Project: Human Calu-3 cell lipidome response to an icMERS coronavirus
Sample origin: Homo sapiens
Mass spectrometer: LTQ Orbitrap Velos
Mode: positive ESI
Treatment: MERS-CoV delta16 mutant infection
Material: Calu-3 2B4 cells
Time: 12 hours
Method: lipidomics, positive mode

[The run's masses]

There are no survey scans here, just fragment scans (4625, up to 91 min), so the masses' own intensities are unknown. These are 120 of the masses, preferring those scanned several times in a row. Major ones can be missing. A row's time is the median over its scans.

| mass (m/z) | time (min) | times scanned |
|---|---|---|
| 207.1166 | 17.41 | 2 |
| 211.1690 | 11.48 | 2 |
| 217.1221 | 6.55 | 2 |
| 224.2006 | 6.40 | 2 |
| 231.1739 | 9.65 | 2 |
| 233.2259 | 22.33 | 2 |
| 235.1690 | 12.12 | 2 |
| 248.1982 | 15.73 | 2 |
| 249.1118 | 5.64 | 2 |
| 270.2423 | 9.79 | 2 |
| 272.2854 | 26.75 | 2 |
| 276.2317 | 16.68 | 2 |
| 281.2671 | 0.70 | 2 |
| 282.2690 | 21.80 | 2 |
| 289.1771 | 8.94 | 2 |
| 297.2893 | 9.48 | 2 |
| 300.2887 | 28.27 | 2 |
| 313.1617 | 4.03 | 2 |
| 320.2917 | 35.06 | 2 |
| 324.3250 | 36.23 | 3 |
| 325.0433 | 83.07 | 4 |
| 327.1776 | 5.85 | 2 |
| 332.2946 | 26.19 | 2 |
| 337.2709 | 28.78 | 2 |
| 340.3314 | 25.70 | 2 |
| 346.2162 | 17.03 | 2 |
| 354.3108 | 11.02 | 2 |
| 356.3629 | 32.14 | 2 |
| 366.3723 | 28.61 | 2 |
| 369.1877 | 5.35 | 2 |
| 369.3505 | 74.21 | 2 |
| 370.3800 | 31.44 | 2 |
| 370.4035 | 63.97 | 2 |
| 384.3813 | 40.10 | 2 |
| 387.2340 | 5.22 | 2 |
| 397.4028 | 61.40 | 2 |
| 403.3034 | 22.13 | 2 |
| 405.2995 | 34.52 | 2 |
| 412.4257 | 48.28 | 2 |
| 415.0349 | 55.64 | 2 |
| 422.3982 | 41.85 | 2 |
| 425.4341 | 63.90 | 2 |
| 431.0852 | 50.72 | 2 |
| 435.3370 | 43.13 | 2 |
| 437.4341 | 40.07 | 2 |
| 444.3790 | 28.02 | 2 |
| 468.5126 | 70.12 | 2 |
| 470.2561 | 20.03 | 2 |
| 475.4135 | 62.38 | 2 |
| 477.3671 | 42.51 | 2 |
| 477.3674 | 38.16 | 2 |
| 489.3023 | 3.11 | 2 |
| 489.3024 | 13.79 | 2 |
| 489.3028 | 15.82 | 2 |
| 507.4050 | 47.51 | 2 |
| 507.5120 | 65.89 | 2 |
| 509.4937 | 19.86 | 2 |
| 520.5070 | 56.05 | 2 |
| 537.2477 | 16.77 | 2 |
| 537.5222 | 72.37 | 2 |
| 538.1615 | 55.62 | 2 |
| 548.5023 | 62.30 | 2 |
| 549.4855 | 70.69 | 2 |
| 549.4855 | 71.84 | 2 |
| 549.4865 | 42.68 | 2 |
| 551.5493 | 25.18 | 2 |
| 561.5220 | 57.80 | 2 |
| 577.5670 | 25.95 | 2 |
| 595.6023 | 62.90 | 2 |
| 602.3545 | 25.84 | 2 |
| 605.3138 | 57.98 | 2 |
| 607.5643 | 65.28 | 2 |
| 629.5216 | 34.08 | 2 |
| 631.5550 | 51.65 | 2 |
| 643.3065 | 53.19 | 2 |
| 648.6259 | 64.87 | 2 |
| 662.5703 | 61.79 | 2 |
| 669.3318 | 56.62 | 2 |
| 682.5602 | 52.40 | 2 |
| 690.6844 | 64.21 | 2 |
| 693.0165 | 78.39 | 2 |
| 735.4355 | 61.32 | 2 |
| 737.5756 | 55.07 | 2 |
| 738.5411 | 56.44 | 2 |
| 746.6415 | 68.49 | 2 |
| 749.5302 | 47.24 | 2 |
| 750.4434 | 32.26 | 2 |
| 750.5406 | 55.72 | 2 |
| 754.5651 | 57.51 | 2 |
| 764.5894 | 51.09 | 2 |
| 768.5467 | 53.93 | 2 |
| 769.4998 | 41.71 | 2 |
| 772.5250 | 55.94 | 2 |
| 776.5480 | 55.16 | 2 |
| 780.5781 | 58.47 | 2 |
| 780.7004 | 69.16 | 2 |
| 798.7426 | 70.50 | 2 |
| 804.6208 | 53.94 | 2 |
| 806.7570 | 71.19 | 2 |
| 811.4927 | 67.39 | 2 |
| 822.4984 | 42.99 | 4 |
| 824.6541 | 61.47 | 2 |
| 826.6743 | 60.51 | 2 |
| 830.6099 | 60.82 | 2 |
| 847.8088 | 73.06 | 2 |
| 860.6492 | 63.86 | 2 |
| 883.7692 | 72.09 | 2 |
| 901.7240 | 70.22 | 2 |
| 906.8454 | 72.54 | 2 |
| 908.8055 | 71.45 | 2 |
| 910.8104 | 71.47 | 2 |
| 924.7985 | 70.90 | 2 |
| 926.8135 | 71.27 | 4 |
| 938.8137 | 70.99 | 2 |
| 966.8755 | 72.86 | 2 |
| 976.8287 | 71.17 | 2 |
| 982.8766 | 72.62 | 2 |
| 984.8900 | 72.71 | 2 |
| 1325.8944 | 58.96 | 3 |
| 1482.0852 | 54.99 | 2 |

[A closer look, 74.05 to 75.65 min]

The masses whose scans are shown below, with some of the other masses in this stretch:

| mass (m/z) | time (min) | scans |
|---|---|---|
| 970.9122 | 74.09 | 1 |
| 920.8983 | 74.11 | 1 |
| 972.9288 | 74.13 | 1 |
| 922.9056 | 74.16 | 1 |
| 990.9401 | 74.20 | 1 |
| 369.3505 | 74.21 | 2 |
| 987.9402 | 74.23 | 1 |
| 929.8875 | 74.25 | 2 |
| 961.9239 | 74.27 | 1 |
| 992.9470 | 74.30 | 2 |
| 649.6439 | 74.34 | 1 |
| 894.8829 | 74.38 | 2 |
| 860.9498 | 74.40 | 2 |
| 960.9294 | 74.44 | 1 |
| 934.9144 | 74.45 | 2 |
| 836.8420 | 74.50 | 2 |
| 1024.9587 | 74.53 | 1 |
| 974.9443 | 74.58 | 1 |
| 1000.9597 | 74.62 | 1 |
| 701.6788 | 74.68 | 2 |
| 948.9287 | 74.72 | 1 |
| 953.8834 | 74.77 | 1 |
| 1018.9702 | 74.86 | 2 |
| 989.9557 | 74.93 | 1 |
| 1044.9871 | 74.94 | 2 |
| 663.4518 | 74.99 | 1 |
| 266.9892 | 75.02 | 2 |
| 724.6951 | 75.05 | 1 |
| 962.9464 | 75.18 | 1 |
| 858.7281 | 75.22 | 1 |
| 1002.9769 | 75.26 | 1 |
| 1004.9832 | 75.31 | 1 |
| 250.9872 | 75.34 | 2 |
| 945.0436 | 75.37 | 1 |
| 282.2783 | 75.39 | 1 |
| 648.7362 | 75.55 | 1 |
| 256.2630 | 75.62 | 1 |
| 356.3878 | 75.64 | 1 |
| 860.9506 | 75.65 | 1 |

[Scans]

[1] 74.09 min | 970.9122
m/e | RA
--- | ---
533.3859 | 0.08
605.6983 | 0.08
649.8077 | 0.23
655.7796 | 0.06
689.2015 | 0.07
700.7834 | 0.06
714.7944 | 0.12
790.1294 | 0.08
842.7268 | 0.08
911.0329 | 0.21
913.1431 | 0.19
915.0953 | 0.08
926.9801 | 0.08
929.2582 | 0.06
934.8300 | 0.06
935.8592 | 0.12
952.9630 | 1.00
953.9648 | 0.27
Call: Tentative composition C63H120NO5+. This scan alone may not settle the call.

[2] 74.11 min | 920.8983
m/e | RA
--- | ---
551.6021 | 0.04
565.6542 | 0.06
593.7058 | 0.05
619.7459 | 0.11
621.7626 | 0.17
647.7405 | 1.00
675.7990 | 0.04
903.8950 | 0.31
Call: Tentative composition C59H118NO5+.

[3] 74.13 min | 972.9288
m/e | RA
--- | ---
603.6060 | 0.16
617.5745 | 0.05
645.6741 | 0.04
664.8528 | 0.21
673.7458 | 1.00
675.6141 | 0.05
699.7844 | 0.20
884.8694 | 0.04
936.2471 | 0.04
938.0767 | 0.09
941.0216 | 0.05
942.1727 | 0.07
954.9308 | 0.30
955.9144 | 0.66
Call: Tentative composition C63H122NO5+.

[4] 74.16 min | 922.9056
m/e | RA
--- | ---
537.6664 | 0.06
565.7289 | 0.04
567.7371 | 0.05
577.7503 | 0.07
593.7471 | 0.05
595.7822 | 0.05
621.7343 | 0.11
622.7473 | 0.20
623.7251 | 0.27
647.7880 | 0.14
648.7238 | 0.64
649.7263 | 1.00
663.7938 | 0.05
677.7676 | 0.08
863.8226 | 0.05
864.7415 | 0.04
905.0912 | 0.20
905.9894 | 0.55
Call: Tentative composition C59H118NO5+. The selected precursor is its M+2 isotope peak.

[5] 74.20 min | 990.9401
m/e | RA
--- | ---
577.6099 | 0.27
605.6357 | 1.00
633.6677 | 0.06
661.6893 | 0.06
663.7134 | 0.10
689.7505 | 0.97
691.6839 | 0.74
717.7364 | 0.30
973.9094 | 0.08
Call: Tentative composition C63H124NO6+.

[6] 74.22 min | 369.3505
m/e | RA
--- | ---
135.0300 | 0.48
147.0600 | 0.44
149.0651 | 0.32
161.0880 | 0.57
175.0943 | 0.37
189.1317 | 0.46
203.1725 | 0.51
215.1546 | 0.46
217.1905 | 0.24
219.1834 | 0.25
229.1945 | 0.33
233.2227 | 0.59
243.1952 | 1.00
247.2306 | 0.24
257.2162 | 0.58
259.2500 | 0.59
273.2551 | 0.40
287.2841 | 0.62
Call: Composition C27H45+; not identified further. This scan alone may not settle the call. Some main peaks are unassigned, so the spectrum may be mixed.

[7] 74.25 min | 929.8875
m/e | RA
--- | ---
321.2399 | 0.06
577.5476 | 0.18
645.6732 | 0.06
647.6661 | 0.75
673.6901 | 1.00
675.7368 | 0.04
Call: Tentative composition C61H117O5+. This scan alone may not settle the call.

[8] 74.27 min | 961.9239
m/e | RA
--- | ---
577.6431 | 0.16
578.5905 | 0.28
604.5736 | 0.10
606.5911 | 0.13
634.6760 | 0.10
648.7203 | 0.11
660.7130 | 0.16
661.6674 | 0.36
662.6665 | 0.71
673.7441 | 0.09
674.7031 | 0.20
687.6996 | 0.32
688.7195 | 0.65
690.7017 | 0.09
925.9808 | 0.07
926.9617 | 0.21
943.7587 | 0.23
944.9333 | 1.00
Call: Tentative composition C61H121N2O5+. This ion alone may not settle the call.

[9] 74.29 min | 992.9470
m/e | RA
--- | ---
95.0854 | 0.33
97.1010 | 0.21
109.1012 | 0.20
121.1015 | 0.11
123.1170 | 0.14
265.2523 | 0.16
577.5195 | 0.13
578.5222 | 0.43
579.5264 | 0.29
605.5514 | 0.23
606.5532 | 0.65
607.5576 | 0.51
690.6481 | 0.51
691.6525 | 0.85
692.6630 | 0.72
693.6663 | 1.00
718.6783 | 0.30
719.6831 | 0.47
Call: Tentative composition C63H124NO6+. The selected precursor is its M+2 isotope peak.

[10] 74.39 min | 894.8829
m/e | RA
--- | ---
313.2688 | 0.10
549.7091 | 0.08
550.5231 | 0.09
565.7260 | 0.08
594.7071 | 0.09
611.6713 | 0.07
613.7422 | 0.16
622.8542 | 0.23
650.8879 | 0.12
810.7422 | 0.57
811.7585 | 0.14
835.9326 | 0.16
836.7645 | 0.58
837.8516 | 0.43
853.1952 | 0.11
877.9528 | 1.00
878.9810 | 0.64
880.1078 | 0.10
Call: Tentative composition C57H116NO5+. Some main peaks are unassigned, so the spectrum may be mixed.

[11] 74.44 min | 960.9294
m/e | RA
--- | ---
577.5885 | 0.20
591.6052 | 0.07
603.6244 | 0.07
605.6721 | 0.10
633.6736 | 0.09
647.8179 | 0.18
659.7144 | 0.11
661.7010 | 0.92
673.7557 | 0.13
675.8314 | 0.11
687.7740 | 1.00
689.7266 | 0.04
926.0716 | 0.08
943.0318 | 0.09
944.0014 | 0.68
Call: Tentative composition C62H122NO5+.

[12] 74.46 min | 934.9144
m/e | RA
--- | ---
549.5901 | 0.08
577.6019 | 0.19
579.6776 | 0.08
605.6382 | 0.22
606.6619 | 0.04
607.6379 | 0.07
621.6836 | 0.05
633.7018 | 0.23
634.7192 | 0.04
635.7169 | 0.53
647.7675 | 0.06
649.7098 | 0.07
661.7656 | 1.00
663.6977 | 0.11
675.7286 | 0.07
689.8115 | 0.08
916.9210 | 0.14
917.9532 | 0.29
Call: Tentative composition C60H120NO5+. This scan alone may not settle the call.

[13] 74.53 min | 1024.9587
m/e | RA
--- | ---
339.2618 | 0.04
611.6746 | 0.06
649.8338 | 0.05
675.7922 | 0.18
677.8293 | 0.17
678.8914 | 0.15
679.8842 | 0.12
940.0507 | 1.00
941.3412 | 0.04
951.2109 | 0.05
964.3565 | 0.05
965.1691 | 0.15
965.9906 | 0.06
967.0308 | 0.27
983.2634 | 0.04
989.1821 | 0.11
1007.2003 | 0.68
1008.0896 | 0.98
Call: Tentative composition C67H126NO5+. This scan alone may not settle the call. Some main peaks are unassigned, so the spectrum may be mixed.

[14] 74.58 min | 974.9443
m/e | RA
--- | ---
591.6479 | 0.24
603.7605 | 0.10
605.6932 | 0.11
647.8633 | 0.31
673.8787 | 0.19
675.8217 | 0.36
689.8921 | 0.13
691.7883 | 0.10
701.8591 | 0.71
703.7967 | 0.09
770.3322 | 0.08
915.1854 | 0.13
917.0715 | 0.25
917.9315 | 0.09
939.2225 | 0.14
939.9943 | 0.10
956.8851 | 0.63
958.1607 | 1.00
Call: Tentative composition C63H124NO5+. This scan alone may not settle the call.

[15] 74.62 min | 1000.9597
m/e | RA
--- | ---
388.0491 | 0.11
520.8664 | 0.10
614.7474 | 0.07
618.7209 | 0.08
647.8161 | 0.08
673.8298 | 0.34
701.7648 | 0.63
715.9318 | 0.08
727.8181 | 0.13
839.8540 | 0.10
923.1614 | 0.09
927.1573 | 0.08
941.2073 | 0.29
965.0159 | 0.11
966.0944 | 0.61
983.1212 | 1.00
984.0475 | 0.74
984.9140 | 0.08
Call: Tentative composition C65H126NO5+. This scan alone may not settle the call.

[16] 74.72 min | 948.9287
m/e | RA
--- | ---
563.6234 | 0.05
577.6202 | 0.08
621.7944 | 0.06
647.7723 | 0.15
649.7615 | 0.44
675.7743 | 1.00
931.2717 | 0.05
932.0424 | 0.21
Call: Tentative composition C61H122NO5+.
Peak assignments: 675.7743 C48H99+

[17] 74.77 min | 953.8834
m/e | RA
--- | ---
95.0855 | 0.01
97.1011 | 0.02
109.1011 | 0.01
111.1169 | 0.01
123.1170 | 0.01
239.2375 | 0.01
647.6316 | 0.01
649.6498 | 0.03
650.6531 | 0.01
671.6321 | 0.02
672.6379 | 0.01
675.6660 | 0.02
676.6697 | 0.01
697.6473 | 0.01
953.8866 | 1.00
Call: Tentative composition C61H118NaO5+. (p = 0.50).
Peak assignments: 953.8866 precursor | 697.6473 C45H86NaO3+ | 649.6498 C43H85O3+ | 647.6316 C41H84NaO3+ | 239.2375 C16H31O+ | 123.1170 C9H15+ | 111.1169 C8H15+ | 109.1011 C8H13+ | 97.1011 C7H13+ | 95.0855 C7H11+

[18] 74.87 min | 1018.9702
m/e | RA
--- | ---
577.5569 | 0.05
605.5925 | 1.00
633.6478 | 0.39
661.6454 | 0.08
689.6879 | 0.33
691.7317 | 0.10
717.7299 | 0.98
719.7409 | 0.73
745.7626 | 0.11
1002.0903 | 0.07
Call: Tentative composition C65H128NO6+. This scan alone may not settle the call.

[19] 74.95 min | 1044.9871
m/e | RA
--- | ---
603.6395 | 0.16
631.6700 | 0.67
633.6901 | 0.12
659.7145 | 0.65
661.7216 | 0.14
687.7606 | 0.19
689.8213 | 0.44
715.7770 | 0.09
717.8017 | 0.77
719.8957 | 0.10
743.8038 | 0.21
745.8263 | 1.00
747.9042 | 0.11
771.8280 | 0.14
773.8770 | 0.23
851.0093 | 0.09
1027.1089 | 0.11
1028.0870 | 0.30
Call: Tentative composition C67H130NO6+.

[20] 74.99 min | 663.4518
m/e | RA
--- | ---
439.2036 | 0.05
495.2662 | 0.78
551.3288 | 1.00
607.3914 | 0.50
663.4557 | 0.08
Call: [M+H]+ of C42H63O4P; best candidate, uncertain: Tris(2,4-di-tert-butylphenyl)phosphate, CC(C)(C)c1ccc(OP(=O)(Oc2ccc(C(C)(C)C)cc2C(C)(C)C)Oc2ccc(C(C)(C)C)cc2C(C)(C)C)c(C(C)(C)C)c1. (p = 0.54).
Peak assignments: 663.4557 precursor | 607.3914 C38H56O4P+ | 551.3288 C34H48O4P+ | 495.2662 C30H40O4P+ | 439.2036 C26H32O4P+
Chance of each structure for C42H63O4P [M+H]+: Tris(2,4-di-tert-butylphenyl)phosphate, CC(C)(C)c1ccc(OP(=O)(Oc2ccc(C(C)(C)C)cc2C(C)(C)C)Oc2ccc(C(C)(C)C)cc2C(C)(C)C)c(C(C)(C)C)c1: 0.54 | tris(3,5-ditert-butylphenyl) phosphate, CC(C)(C)c1cc(OP(=O)(Oc2cc(C(C)(C)C)cc(C(C)(C)C)c2)Oc2cc(C(C)(C)C)cc(C(C)(C)C)c2)cc(C(C)(C)C)c1: 0.04 | something else: 0.42

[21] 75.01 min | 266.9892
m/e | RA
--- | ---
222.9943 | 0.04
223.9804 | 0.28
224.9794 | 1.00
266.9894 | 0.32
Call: Likely inorganic or metal-containing ion. (p = 0.80)

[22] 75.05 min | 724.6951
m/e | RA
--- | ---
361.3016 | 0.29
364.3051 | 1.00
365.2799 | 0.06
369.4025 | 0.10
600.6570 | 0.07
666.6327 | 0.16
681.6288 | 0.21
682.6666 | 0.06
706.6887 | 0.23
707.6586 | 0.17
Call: Tentative composition C49H90NO2+. This scan alone may not settle the call. Some main peaks are unassigned, so the spectrum may be mixed.

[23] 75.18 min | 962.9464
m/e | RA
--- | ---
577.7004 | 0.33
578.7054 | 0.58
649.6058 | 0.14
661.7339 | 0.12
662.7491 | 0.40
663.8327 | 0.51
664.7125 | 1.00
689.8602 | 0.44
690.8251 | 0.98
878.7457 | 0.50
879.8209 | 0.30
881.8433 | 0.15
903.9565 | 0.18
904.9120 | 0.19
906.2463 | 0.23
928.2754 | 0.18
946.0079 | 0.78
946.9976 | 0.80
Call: Tentative composition C62H124NO5+. This scan alone may not settle the call.

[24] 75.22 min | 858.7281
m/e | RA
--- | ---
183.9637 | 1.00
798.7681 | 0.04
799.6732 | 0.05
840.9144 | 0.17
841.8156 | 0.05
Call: A weak lead: PC O-42:1, C50H100NO7P, [M+H]+. This scan alone may not settle the call. (p = 0.69).
Peak assignments: 183.9637 C2H3NO7P+

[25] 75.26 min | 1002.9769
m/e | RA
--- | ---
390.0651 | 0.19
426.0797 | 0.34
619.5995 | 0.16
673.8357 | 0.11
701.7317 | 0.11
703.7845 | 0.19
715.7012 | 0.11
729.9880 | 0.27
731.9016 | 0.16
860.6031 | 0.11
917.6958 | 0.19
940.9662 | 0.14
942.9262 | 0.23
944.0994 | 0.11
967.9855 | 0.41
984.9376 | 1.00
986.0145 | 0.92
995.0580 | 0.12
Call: Tentative composition C65H128NO5+. This scan alone may not settle the call.

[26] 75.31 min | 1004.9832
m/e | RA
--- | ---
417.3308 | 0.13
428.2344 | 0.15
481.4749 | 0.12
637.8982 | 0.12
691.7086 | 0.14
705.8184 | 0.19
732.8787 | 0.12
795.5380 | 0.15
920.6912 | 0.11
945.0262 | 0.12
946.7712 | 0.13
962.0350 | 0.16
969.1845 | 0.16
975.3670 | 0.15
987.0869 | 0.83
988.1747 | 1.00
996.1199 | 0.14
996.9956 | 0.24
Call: Tentative composition C65H128NO5+. The selected precursor is its M+2 isotope peak.

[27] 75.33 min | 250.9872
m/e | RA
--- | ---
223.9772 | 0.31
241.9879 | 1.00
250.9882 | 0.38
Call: Likely inorganic or metal-containing ion. (p = 0.80)

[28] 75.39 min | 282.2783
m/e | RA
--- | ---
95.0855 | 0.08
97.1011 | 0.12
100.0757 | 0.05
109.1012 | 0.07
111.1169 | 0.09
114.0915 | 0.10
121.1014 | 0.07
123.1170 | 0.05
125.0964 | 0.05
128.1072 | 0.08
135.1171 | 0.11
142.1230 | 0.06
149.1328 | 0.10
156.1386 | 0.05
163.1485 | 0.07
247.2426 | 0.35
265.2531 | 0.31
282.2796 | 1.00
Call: A weak lead: FA 18:1 amide, C18H35NO, [M+H]+. (p = 0.61).
Peak assignments: 282.2796 precursor | 265.2531 C18H33O+ | 247.2426 C18H31+ | 156.1386 C9H18NO+ | 149.1328 C11H17+ | 142.1230 C8H16NO+ | 135.1171 C10H15+ | 128.1072 C7H14NO+ | 125.0964 C8H13O+ | 123.1170 C9H15+ | 121.1014 C9H13+ | 114.0915 C6H12NO+ | 111.1169 C8H15+ | 109.1012 C8H13+ | 100.0757 C5H10NO+ | 97.1011 C7H13+ | 95.0855 C7H11+

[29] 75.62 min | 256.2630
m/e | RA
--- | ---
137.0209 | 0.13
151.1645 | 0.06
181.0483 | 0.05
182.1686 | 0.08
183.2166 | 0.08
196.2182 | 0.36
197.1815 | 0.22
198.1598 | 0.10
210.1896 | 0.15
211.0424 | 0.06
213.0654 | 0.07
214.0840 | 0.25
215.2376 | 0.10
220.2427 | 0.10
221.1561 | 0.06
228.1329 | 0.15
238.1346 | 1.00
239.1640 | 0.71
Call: Tentative composition C16H34NO+. Some main peaks are unassigned, so the spectrum may be mixed.

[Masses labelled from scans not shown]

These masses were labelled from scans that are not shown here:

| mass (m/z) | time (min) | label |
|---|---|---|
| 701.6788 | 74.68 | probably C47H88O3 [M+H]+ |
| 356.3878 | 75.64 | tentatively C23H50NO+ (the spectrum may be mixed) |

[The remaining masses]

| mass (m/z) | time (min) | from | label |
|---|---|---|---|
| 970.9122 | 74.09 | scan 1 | tentatively C63H120NO5+ |
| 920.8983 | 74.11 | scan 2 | tentatively C59H118NO5+ |
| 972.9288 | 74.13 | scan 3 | tentatively C63H122NO5+ |
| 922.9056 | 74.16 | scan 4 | perhaps an isotope peak of C59H118NO5+ |
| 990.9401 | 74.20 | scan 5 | tentatively C63H124NO6+ |
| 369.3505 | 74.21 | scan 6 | probably C27H45+ (the spectrum may be mixed) |
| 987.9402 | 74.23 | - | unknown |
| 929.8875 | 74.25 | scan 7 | tentatively C61H117O5+ |
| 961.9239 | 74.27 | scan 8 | tentatively C61H121N2O5+ |
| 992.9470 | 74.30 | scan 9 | perhaps an isotope peak of C63H124NO6+ |
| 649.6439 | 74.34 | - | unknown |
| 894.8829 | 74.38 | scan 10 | tentatively C57H116NO5+ (the spectrum may be mixed) |
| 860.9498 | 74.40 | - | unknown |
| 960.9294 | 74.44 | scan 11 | tentatively C62H122NO5+ |
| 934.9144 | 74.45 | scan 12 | tentatively C60H120NO5+ |
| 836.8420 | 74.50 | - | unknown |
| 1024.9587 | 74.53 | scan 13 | tentatively C67H126NO5+ (the spectrum may be mixed) |
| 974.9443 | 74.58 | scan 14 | tentatively C63H124NO5+ |
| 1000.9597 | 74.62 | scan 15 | tentatively C65H126NO5+ |
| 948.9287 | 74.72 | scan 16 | tentatively C61H122NO5+ |
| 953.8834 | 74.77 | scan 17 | tentatively C61H118NaO5+ |
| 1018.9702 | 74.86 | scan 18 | tentatively C65H128NO6+ |
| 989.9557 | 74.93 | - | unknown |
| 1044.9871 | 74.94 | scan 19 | tentatively C67H130NO6+ |
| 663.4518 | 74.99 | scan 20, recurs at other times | tentatively Tris(2,4-di-tert-butylphenyl)phosphate, C42H63O4P [M+H]+, usually a lab contaminant (perhaps background, or a peak's tail) |
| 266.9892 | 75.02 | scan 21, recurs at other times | probably an inorganic or metal-containing ion (perhaps background, or a peak's tail) |
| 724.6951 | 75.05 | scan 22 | tentatively C49H90NO2+ (the spectrum may be mixed) |
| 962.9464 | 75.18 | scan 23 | tentatively C62H124NO5+ |
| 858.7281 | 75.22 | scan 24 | tentatively PC O-42:1, C50H100NO7P [M+H]+ |
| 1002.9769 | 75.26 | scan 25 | tentatively C65H128NO5+ |
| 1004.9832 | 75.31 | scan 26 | perhaps an isotope peak of C65H128NO5+ |
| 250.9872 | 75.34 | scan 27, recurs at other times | probably an inorganic or metal-containing ion (perhaps background, or a peak's tail) |
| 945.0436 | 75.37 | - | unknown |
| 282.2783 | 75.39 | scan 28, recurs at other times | tentatively FA 18:1 amide, C18H35NO [M+H]+, usually a lab contaminant (perhaps background, or a peak's tail) |
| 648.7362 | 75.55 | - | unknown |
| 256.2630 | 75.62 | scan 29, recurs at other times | tentatively C16H34NO+ (the spectrum may be mixed) (perhaps background, or a peak's tail) |
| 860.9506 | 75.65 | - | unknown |